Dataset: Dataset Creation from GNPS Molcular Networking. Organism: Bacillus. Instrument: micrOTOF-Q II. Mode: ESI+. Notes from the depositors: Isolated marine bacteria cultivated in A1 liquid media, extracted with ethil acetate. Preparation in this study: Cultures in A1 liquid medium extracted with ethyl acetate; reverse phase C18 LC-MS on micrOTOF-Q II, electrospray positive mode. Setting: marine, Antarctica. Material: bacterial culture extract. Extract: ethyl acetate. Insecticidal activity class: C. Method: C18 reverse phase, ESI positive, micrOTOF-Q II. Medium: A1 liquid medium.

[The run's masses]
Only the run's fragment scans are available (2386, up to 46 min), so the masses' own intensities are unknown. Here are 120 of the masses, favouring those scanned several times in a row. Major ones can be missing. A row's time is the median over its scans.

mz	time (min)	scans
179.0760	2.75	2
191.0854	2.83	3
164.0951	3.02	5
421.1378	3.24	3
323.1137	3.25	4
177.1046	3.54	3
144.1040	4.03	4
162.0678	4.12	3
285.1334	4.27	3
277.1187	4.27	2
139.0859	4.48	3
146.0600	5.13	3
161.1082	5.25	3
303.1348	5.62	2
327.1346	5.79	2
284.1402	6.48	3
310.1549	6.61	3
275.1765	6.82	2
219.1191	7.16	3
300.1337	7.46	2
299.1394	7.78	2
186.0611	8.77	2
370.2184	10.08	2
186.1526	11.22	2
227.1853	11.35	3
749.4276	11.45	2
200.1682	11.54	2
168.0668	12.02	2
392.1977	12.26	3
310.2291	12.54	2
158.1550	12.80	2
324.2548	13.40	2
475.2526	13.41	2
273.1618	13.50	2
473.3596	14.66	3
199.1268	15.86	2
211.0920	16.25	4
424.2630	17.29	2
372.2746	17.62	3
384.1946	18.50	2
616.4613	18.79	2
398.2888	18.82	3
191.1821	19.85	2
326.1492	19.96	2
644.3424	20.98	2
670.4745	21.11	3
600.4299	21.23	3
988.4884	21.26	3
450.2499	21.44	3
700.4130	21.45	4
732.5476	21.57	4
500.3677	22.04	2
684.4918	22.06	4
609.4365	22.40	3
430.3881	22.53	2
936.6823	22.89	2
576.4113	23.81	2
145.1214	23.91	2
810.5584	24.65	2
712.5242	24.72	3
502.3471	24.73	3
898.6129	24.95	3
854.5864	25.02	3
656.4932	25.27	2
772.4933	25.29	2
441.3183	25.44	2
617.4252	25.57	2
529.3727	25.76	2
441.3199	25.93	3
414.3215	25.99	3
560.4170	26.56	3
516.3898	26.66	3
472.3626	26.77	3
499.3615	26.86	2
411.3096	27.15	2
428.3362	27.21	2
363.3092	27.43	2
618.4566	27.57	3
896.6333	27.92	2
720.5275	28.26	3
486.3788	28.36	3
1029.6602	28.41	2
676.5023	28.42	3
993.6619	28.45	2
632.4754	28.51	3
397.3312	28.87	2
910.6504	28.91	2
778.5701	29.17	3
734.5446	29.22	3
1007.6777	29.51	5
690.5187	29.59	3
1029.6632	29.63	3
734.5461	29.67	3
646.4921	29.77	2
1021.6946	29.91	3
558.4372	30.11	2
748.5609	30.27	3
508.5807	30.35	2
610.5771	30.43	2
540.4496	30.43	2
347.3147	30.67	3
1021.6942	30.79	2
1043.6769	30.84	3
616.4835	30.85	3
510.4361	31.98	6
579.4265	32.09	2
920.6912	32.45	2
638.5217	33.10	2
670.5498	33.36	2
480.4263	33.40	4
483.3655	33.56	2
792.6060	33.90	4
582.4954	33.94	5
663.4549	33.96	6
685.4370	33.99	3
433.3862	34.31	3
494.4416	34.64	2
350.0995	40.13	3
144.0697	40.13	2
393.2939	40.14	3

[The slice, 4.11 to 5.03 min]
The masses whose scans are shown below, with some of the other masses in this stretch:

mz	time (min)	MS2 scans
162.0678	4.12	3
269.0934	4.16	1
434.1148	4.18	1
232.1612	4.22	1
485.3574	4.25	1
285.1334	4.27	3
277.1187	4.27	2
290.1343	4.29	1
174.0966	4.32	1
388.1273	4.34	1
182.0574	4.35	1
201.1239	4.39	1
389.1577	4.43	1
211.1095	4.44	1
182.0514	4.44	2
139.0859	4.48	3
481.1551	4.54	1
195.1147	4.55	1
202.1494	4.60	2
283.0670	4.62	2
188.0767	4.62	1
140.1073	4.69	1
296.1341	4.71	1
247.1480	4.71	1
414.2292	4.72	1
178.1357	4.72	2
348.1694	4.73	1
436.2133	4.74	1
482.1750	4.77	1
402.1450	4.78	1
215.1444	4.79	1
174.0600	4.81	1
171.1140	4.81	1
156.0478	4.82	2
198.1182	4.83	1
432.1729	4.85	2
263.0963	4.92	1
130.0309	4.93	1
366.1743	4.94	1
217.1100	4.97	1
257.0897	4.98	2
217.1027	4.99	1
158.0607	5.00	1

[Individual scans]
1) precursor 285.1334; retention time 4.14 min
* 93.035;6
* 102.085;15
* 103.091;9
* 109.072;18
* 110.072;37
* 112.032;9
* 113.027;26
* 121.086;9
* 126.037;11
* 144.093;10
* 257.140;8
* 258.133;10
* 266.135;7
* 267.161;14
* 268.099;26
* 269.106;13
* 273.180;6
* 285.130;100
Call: Best ion formula, uncertain: C15H17N4O2+. This scan alone may not settle the call.

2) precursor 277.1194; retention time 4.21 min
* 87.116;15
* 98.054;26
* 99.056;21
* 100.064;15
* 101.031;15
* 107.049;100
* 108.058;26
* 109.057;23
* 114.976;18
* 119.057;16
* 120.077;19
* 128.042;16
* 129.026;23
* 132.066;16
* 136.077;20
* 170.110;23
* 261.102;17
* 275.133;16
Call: [M+H]+ of C14H16N2O4; a weak lead is cyclo(3-Hydroxy-Pro-Tyr), O=C1NC(Cc2ccc(O)cc2)C(=O)N2CC(O)CC12 or something close to it. Class: Carboxylic acids and derivatives. This scan alone may not settle the call.
Ranked candidates for C14H16N2O4 [M+H]+: cyclo(3-Hydroxy-Pro-Tyr), O=C1NC(Cc2ccc(O)cc2)C(=O)N2CC(O)CC12: 0.35; none of these: 0.65
Fragment ions: 99.056 C4H7N2O+; 107.049 C7H7O+; 132.066 C5H10NO3+; 136.077 C8H10NO+

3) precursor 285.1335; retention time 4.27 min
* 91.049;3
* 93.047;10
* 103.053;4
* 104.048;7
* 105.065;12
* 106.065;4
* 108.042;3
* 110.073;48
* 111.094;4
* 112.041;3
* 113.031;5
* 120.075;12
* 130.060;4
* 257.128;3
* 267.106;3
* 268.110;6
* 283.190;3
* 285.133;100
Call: Best ion formula, uncertain: C15H17N4O2+. Class: Carboxylic acids and derivatives. This scan alone may not settle the call.
Ranked candidates: Phe-his, NC(Cc1ccccc1)C(=O)NC(Cc1cnc[nH]1)C(=O)O as [M+H-H2O]+: 0.24; CYCLO(-HIS-PHE), O=C1NC(Cc2cnc[nH]2)C(=O)NC1Cc1ccccc1 as [M+H]+: 0.23; none of these: 0.53
Fragment ions: 91.049 C2H7N2O2+; 103.053 C8H7+; 104.048 C7H6N+; 105.065 C3H9N2O2+; 106.065 C7H8N+; 120.075 C3H10N3O2+; 130.060 C4H8N3O2+; 285.133 C15H17N4O2+ (precursor)

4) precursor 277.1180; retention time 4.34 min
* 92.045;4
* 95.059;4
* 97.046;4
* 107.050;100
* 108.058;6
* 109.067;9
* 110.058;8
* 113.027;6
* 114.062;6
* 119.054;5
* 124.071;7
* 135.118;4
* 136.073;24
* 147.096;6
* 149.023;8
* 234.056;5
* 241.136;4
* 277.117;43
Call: Best ion formula, uncertain: C14H17N2O4+.
Fragment ions: 95.059 C5H7N2+; 107.050 C7H7O+; 110.058 C6H8NO+; 135.118 C10H15+; 149.023 C8H5O3+; 277.117 C14H17N2O4+ (precursor)

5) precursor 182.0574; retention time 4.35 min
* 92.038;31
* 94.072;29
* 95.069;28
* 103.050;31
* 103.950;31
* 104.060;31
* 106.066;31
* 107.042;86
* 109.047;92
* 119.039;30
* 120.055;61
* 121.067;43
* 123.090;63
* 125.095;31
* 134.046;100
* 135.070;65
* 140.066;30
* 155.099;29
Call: Fragments with one fitting formula: 109.047 C3H9O4+. No formula scored well. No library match.

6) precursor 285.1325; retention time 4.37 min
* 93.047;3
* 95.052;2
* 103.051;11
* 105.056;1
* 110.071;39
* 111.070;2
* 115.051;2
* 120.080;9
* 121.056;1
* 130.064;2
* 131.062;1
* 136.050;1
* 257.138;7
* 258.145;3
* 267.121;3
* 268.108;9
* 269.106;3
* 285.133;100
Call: Best ion formula, uncertain: C15H17N4O2+. Class: Carboxylic acids and derivatives.
Fragment ions: 103.051 C3H7N2O2+; 110.071 C5H8N3+; 115.051 C4H7N2O2+; 120.080 C8H10N+; 130.064 C9H8N+; 257.138 C14H17N4O+ (loss of CO); 267.121 C15H15N4O+ (loss of H2O); 268.108 C15H14N3O2+ (loss of NH3); 285.133 C15H17N4O2+ (precursor)

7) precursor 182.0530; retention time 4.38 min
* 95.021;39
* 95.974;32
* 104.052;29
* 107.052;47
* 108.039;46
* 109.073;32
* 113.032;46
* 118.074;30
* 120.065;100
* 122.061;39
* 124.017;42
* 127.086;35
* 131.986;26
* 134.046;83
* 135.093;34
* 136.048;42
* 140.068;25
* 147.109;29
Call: Fragments with one fitting formula: 113.032 C4H5N2O2+. No formula scored well. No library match.

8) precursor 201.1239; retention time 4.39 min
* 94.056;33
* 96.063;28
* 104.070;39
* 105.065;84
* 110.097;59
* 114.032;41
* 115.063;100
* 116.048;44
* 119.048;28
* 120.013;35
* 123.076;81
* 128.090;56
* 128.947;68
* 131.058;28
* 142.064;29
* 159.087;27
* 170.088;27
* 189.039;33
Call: Losses from the precursor: C6H6 to 123.076. Fragments with one fitting formula: 110.097 C7H12N+, 104.070 C4H10NO2+. Candidate ion formulas, none certain: C9H17N2O3+ 0.27. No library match.

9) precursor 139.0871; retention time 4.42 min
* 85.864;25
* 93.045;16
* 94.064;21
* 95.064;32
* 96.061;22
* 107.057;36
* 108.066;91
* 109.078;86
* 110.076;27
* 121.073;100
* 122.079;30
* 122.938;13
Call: Composition C7H11N2O+; not identified further. This scan alone may not settle the call.

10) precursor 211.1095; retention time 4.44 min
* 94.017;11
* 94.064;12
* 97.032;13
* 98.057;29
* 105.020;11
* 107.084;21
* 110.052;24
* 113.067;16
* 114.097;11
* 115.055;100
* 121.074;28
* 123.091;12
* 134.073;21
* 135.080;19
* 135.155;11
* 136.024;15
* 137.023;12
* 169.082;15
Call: Candidate ion formulas, none certain: C15H15O+ 0.17. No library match.

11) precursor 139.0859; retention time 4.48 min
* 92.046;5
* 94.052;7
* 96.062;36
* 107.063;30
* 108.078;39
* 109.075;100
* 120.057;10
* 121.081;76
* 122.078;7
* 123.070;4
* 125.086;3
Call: Composition C7H11N2O+; not identified further. This scan alone may not settle the call. Much of the strong signal is not assigned to this ion.

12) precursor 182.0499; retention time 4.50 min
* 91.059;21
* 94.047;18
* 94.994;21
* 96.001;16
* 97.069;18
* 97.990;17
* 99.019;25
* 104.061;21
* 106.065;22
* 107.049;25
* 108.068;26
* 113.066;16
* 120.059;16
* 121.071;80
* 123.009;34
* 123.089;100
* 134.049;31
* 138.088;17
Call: Best ion formula, uncertain: C6H8N5S+. Much of the strong signal is not assigned to this ion.

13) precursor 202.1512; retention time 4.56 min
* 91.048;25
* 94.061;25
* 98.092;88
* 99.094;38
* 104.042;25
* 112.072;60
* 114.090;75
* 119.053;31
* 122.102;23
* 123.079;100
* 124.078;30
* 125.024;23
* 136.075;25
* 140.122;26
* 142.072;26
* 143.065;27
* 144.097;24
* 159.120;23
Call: No formula scored well. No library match.

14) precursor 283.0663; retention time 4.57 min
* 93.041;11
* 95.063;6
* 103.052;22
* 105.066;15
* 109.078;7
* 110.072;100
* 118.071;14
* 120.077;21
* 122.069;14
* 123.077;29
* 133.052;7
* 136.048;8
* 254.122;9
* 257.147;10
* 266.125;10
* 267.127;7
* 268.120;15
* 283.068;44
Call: Best ion formula, uncertain: C11H15N4OS2+. This scan alone may not settle the call.
Ranked candidates for C11H14N4OS2 [M+H]+: Cc1ncc(Cn2c(C)c(CO)sc2=S)c(N)n1 (in silico): 0.13; none of these: 0.87
Fragment ions: 122.069 C6H8N3+; 283.068 C11H15N4OS2+ (precursor)

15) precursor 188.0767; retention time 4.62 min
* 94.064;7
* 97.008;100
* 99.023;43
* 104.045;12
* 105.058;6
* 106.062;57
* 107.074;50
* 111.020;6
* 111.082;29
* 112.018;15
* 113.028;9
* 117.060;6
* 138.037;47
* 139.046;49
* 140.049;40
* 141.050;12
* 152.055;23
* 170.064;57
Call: Losses from the precursor: H2O to 170.064, 2 H2O to 152.055. No formula scored well. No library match.

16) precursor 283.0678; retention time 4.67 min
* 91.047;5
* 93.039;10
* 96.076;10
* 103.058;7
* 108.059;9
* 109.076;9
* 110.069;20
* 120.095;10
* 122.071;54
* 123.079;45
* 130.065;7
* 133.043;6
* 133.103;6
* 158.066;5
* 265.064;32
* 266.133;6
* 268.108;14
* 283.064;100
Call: Ion C11H15N4OS2+, likely [M+H]+ of C11H14N4OS2; structure open. This scan alone may not settle the call.
Ranked candidates for C11H14N4OS2 [M+H]+: Cc1ncc(Cn2c(C)c(CO)sc2=S)c(N)n1 (in silico): 0.19; none of these: 0.81
Fragment ions: 103.058 C5H11S+; 109.076 C6H9N2+; 110.069 C5H8N3+; 122.071 C6H8N3+; 123.079 C8H11O+; 130.065 C9H8N+; 133.043 C4H9N2OS+; 283.064 C11H15N4OS2+ (precursor)

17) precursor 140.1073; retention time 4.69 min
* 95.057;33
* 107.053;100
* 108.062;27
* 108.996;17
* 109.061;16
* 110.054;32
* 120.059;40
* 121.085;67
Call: Best ion formula, uncertain: C8H14NO+. Much of the strong signal is not assigned to this ion.

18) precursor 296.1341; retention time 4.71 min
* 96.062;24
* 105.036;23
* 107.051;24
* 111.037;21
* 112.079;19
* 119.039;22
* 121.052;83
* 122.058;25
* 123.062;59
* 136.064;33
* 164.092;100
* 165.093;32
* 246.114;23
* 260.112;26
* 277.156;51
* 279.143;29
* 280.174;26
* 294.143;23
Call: Losses from the precursor: 2 H2O to 260.112, C5H8O4 to 164.092. No formula scored well. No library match.

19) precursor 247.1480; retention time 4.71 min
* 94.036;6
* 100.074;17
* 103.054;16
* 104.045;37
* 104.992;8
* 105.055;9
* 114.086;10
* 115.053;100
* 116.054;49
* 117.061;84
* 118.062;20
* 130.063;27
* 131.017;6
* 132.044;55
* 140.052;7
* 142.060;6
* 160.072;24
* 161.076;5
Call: Candidate ion formulas, none certain: C11H23N2O2S+ 0.82. The first would be C11H22N2O2S as [M+H]+. Assuming C11H23N2O2S+: fragment formulas: 131.017 C5H7O2S+, 130.063 C9H8N+, 115.053 C9H7+, 103.054 C8H7+, 100.074 C5H10NO+. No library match.

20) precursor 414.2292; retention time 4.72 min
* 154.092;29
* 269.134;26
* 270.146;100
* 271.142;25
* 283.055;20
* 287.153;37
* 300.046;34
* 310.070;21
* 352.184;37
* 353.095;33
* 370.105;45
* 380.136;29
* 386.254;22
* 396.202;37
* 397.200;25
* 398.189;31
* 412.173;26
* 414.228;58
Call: Losses from the precursor: NH3 to 397.200. No formula scored well. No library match.

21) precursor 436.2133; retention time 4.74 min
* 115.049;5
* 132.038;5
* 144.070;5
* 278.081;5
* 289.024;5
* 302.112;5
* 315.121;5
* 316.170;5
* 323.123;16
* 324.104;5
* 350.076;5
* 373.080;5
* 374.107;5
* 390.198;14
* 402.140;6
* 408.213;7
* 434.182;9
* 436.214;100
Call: Losses from the precursor: CO to 408.213. No formula scored well. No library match.

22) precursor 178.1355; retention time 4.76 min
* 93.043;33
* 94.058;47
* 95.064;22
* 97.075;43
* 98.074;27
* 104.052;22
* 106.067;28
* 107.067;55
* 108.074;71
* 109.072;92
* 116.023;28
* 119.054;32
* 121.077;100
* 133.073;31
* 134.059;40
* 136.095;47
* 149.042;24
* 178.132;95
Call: No formula scored well. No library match.

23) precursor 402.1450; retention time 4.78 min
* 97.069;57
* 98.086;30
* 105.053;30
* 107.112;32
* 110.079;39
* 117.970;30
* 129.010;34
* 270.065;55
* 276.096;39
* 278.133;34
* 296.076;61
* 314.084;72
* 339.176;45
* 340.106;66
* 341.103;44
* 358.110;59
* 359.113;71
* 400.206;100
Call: Fragments with one fitting formula: 105.053 C4H9O3+. No formula scored well. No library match.

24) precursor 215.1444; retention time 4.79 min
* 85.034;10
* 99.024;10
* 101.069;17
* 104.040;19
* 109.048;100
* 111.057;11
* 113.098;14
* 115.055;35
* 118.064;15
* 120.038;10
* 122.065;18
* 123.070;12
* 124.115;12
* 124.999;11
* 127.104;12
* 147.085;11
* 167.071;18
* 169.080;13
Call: No formula scored well. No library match.

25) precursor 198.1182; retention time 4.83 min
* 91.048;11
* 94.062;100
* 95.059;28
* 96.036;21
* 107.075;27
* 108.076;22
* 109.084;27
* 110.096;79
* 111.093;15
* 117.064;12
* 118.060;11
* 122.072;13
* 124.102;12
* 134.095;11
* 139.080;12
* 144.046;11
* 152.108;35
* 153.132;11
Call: Fragments with one fitting formula: 117.064 C4H9N2O2+. No formula scored well. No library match.

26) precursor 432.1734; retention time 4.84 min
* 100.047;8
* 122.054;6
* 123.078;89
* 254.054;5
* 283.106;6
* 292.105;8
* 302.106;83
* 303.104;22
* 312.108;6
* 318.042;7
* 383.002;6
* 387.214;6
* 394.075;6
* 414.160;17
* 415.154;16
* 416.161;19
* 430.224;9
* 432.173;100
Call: Losses from the precursor: H2O to 414.160. Candidate ion formulas, none certain: C19H27N3NaO7+ 0.11. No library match.

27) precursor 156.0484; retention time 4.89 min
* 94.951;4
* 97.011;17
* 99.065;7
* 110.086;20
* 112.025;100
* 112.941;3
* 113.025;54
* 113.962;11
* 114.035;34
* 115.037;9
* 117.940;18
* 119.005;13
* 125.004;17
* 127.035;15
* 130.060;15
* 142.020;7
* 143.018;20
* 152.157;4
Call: Best ion formula, uncertain: C7H10NOS+. Much of the strong signal is not assigned to this ion.

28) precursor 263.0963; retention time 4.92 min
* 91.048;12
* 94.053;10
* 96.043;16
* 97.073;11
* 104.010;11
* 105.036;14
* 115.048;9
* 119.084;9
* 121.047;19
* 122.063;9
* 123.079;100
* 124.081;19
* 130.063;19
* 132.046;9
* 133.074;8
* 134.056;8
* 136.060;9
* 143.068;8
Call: Fragments with one fitting formula: 115.048 C4H7N2O2+. No formula scored well. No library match.

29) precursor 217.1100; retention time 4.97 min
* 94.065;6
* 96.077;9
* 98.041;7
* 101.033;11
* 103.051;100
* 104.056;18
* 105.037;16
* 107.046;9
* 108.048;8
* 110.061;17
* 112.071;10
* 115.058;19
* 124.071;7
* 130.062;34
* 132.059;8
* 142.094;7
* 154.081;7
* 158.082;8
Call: Fragments with one fitting formula: 94.065 C6H8N+. No formula scored well. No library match.

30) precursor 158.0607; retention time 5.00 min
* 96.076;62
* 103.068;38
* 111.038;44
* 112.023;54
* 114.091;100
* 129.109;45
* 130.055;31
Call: Best ion formula, uncertain: C10H8NO+. This ion alone may not settle the call. Much of the strong signal is not assigned to this ion.

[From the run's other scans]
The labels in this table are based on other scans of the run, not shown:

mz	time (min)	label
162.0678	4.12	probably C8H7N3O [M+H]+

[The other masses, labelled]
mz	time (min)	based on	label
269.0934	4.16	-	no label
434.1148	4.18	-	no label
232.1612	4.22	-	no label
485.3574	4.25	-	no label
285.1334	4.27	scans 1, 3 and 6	tentatively C15H17N4O2+
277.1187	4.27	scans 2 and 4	tentatively cyclo(3-Hydroxy-Pro-Tyr) or an isomer, C14H16N2O4 [M+H]+
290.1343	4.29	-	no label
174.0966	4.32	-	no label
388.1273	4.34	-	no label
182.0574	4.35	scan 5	no label
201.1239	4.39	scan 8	no label
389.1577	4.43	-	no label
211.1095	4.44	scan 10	no label
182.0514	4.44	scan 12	tentatively C6H8N5S+ (the spectrum may be mixed)
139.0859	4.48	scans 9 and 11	probably C7H11N2O+
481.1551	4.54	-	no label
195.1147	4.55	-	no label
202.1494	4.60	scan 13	no label
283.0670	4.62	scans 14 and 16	probably C11H14N4OS2 [M+H]+
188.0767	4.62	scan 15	no label
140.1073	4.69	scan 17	tentatively C8H14NO+ (the spectrum may be mixed)
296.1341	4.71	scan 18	no label
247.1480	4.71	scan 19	no label
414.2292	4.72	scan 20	no label
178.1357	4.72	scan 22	no label
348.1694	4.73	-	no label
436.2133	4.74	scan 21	no label
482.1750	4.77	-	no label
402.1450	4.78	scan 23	no label
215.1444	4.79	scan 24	no label
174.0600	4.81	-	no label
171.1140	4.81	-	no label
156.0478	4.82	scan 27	tentatively C7H10NOS+ (the spectrum may be mixed)
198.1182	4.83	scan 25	no label
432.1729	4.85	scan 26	no label
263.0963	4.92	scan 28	no label
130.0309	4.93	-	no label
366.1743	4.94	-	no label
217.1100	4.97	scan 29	no label
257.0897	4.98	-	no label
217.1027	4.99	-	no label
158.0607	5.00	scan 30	tentatively C10H8NO+ (the spectrum may be mixed)